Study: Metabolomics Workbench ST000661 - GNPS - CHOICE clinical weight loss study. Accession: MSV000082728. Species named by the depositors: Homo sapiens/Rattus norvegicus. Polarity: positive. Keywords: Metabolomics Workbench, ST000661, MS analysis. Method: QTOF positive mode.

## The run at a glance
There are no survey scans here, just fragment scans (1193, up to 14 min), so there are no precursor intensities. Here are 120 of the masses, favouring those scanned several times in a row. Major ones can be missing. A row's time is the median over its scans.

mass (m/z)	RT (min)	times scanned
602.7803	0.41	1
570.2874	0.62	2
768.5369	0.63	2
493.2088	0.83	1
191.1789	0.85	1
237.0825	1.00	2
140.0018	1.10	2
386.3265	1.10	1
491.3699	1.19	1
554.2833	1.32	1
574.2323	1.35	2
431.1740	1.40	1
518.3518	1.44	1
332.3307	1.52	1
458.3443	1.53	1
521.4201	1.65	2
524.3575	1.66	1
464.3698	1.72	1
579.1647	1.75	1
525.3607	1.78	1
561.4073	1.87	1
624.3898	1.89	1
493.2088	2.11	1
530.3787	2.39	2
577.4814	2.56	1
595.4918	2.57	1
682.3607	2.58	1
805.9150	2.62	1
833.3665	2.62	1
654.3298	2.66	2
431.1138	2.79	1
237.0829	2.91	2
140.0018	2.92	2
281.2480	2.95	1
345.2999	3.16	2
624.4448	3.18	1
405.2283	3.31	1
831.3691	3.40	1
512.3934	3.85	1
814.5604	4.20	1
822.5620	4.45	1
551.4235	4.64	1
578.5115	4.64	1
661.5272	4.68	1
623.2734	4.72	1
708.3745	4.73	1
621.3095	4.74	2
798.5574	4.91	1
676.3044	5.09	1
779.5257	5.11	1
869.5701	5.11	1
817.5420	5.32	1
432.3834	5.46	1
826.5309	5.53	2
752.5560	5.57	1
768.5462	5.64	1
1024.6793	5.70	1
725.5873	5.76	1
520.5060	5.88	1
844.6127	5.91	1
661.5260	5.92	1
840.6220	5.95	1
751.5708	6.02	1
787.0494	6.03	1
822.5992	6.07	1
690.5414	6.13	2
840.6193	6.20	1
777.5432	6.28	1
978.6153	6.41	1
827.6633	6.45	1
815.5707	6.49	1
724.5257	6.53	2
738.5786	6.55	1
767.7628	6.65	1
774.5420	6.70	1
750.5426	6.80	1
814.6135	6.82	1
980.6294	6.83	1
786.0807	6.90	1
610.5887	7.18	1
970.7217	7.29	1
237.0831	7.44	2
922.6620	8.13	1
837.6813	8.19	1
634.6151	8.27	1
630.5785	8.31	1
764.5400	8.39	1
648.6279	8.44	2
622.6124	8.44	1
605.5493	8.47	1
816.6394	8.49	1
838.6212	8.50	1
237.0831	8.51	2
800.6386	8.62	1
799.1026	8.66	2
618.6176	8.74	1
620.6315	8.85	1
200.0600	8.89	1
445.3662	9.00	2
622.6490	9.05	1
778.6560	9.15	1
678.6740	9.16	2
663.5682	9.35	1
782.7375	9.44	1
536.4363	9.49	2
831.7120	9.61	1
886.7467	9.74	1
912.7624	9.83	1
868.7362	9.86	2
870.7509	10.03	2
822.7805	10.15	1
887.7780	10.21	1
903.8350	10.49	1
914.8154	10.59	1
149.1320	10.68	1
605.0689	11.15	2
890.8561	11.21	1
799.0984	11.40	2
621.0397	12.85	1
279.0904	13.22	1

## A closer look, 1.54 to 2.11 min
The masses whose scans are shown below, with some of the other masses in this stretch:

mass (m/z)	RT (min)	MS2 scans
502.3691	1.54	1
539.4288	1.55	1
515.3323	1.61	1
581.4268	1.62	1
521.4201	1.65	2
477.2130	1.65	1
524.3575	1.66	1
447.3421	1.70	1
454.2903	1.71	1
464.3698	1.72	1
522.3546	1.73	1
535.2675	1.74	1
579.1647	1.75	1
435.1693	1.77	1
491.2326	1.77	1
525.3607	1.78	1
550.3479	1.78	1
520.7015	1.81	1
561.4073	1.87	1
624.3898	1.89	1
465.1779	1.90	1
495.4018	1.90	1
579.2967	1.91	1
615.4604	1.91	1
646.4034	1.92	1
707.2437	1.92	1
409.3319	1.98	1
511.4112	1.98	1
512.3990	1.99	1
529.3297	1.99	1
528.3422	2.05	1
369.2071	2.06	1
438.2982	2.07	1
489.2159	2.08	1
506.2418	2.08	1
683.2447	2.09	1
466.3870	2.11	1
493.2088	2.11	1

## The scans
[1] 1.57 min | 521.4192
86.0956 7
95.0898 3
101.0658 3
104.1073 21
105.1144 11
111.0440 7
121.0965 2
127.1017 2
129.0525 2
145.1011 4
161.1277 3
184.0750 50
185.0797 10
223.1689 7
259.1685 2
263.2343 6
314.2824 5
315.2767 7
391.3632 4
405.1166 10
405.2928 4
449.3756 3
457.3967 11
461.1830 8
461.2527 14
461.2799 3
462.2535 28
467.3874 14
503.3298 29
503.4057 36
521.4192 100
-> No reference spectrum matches. No confident formula. Neutral losses: 3 H2O to 467.3874. Small ions: 145.1011 C11H13+, 105.1144 C3H13N4+, 104.1073 C5H14NO+, 86.0956 C5H12N+. Commonly read as 104.1073 (choline), though other structures fit.

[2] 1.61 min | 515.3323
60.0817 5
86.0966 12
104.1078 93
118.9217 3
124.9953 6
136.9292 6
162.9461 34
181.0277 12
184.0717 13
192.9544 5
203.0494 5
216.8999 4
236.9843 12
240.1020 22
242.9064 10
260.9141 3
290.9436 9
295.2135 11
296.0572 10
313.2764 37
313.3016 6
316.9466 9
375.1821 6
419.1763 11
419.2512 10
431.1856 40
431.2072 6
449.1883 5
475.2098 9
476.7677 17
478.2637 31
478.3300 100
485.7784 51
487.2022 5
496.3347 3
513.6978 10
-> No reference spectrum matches. No confident formula. Small ions: 104.1078 C5H14NO+, 86.0966 C5H12N+. Commonly read as 104.1078 (choline), though other structures fit.

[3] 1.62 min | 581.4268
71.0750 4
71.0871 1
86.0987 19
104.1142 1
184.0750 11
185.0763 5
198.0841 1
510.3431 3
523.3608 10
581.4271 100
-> Tentative composition C29H62N2O7P+.

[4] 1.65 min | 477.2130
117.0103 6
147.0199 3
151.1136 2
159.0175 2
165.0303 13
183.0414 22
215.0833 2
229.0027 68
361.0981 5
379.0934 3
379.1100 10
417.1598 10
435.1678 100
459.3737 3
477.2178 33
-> Tentative composition C22H39O7P2+.
Peak formulas, by exact mass: 165.0303 = C5H10O4P+ | 229.0027 = C5H11O6P2+ | 361.0981 = C15H23O6P2+ (loss of C7H16O) | 417.1598 = C19H31O6P2+ (loss of C3H8O) | 435.1678 = C19H33O7P2+ (loss of C3H6) | 477.2178 = C22H39O7P2+ precursor

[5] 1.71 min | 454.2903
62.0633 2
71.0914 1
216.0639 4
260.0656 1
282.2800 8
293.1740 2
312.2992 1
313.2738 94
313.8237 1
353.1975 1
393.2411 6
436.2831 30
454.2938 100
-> lysophosphatidylethanolamine; LPE 16:0; C21H44NO7P; [M+H]+.
Peak formulas, by exact mass: 282.2800 = C18H36NO+ (loss of C3H9O6P) | 313.2738 = C19H37O3+ (loss of C2H8NO4P) | 393.2411 = C19H38O6P+ (loss of C2H7NO) | 436.2831 = C21H43NO6P+ (loss of H2O) | 454.2938 = C21H45NO7P+ precursor

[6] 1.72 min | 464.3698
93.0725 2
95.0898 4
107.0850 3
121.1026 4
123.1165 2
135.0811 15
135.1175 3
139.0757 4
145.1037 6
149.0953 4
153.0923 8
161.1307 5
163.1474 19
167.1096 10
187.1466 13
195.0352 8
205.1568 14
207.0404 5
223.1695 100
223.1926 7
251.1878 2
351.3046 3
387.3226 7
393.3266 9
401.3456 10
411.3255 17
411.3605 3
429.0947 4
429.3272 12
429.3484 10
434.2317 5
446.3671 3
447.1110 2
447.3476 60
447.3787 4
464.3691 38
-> Tentative composition C28H50NO4+. This scan alone may not settle the call.
Peak formulas, by exact mass: 135.0811 = C9H11O+ | 139.0757 = C8H11O2+ | 149.0953 = C10H13O+ | 163.1474 = C12H19+ | 223.1695 = C14H23O2+ | 411.3255 = C28H43O2+ (loss of 2 H2O + NH3) | 447.3476 = C28H47O4+ (loss of NH3) | 464.3691 = C28H50NO4+ precursor

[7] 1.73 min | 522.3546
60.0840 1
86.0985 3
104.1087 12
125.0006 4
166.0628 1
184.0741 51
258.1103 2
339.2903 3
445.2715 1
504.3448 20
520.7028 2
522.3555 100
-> Composition C26H53NO7P+; not identified further.
Peak formulas, by exact mass: 125.0006 = C2H6O4P+ | 184.0741 = C5H15NO4P+ | 339.2903 = C21H39O3+ (loss of C5H14NO4P) | 504.3448 = C26H51NO6P+ (loss of H2O) | 522.3555 = C26H53NO7P+ precursor

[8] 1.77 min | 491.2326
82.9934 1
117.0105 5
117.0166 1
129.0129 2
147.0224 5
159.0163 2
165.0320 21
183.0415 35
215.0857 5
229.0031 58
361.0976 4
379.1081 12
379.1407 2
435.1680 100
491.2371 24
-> Tentative composition C23H41O7P2+. Class: Benzene and substituted derivatives.
Peak formulas, by exact mass: 165.0320 = C5H10O4P+ | 215.0857 = C17H11+ | 229.0031 = C5H11O6P2+ | 379.1081 = C15H25O7P2+ (loss of C8H16) | 435.1680 = C19H33O7P2+ (loss of C4H8) | 491.2371 = C23H41O7P2+ precursor

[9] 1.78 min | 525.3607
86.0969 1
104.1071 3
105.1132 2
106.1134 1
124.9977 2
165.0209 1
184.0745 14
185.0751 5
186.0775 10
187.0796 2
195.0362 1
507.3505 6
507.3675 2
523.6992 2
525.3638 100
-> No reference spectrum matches. No confident formula. Neutral losses: H2O to 507.3505. Small ions: 104.1071 C5H14NO+, 86.0969 C5H12N+. Commonly read as 104.1071 (choline), though other structures fit.

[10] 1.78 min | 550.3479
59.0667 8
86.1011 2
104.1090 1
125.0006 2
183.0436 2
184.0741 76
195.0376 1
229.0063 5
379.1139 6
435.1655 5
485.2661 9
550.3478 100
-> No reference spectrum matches. Formula candidates: C27H53NO8P+, score 0.12.

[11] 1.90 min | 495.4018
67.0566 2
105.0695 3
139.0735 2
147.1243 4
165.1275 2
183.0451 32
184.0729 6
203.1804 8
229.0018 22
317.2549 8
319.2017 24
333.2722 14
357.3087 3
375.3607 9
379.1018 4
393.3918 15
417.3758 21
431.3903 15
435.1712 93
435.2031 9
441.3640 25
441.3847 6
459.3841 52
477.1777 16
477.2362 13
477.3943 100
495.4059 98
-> Tentative composition C30H55O5+. This scan alone may not settle the call.

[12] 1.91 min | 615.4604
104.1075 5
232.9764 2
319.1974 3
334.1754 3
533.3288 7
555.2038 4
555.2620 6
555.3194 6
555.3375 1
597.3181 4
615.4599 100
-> Tentative composition C36H64NaO6+. This ion alone may not settle the call.

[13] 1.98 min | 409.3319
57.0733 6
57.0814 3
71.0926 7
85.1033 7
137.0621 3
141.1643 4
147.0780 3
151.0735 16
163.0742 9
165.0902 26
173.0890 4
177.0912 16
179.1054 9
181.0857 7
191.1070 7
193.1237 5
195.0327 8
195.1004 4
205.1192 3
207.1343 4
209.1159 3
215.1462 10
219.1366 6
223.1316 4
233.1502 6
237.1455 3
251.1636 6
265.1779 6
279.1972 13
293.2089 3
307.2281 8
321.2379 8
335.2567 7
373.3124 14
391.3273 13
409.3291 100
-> Tentative composition C25H45O4+. This scan alone may not settle the call.

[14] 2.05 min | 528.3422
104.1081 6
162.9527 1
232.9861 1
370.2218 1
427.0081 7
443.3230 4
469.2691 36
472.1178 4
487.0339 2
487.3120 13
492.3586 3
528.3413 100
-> Tentative composition C26H52NNaO6P+.
Peak formulas, by exact mass: 469.2691 = C23H43NaO6P+ (loss of C3H9N) | 528.3413 = C26H52NNaO6P+ precursor

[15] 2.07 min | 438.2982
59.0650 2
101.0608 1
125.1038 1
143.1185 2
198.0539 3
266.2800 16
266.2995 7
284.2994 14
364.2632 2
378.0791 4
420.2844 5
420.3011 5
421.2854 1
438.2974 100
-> Tentative composition C21H45NO6P+. This scan alone may not settle the call.

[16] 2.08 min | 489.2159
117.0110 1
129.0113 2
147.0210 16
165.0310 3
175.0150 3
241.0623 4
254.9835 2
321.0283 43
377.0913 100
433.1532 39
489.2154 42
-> Tentative composition C23H39O7P2+. This ion alone may not settle the call.
Peak formulas, by exact mass: 147.0210 = C5H8O3P+ | 321.0283 = C11H15O7P2+ (loss of C12H24) | 377.0913 = C15H23O7P2+ (loss of C8H16) | 433.1532 = C19H31O7P2+ (loss of C4H8) | 489.2154 = C23H39O7P2+ precursor

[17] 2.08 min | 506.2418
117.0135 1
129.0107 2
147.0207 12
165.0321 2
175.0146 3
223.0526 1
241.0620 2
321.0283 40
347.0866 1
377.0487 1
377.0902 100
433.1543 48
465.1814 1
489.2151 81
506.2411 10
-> Ion C23H42NO7P2+, likely [M+NH4]+ of C23H38O7P2; structure open.
Peak formulas, by exact mass: 147.0207 = C5H8O3P+ | 321.0283 = C11H15O7P2+ (loss of C12H27N) | 377.0902 = C15H23O7P2+ (loss of C8H19N) | 433.1543 = C19H31O7P2+ (loss of C4H11N) | 489.2151 = C23H39O7P2+ (loss of NH3) | 506.2411 = C23H42NO7P2+ precursor
Structure candidates for C23H38O7P2 [M+NH4]+, most likely first: CC(C)(C)c1cc(C(C)(C)C)c(OP2OCC3(CO2)COP(=O)(O)OC3)c(C(C)(C)C)c1 (in silico) 0.18 | other 0.82

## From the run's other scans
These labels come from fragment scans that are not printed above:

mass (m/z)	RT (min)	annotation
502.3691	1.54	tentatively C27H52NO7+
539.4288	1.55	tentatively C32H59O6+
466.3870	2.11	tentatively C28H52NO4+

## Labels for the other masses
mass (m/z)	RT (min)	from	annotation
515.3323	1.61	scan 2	no label
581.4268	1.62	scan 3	tentatively C29H62N2O7P+
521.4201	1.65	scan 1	no label
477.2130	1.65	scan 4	tentatively C22H39O7P2+
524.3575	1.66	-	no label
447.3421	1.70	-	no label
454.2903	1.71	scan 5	LPE 16:0, C21H44NO7P [M+H]+
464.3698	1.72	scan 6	tentatively C28H50NO4+
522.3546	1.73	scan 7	C26H53NO7P+
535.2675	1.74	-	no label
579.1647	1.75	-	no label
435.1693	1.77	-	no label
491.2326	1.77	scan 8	tentatively C23H41O7P2+
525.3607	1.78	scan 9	no label
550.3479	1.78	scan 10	no label
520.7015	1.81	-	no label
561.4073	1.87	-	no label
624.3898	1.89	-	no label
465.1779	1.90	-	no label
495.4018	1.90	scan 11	tentatively C30H55O5+
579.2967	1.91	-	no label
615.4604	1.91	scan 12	tentatively C36H64NaO6+
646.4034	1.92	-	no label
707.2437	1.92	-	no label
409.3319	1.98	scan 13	tentatively C25H45O4+
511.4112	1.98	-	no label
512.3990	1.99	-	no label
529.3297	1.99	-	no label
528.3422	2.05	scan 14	tentatively C26H52NNaO6P+
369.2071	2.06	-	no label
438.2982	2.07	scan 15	tentatively C21H45NO6P+
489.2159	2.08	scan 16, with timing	probably [M+H]+ of the molecule that gives 506.2418 (C23H38O7P2)
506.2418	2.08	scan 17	probably C23H38O7P2 [M+NH4]+
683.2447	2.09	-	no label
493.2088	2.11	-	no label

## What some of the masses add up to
- At 2.08 min, 2 masses probably come from one molecule, C23H38O7P2: 506.2418 [M+NH4]+ and 489.2159 [M+H]+.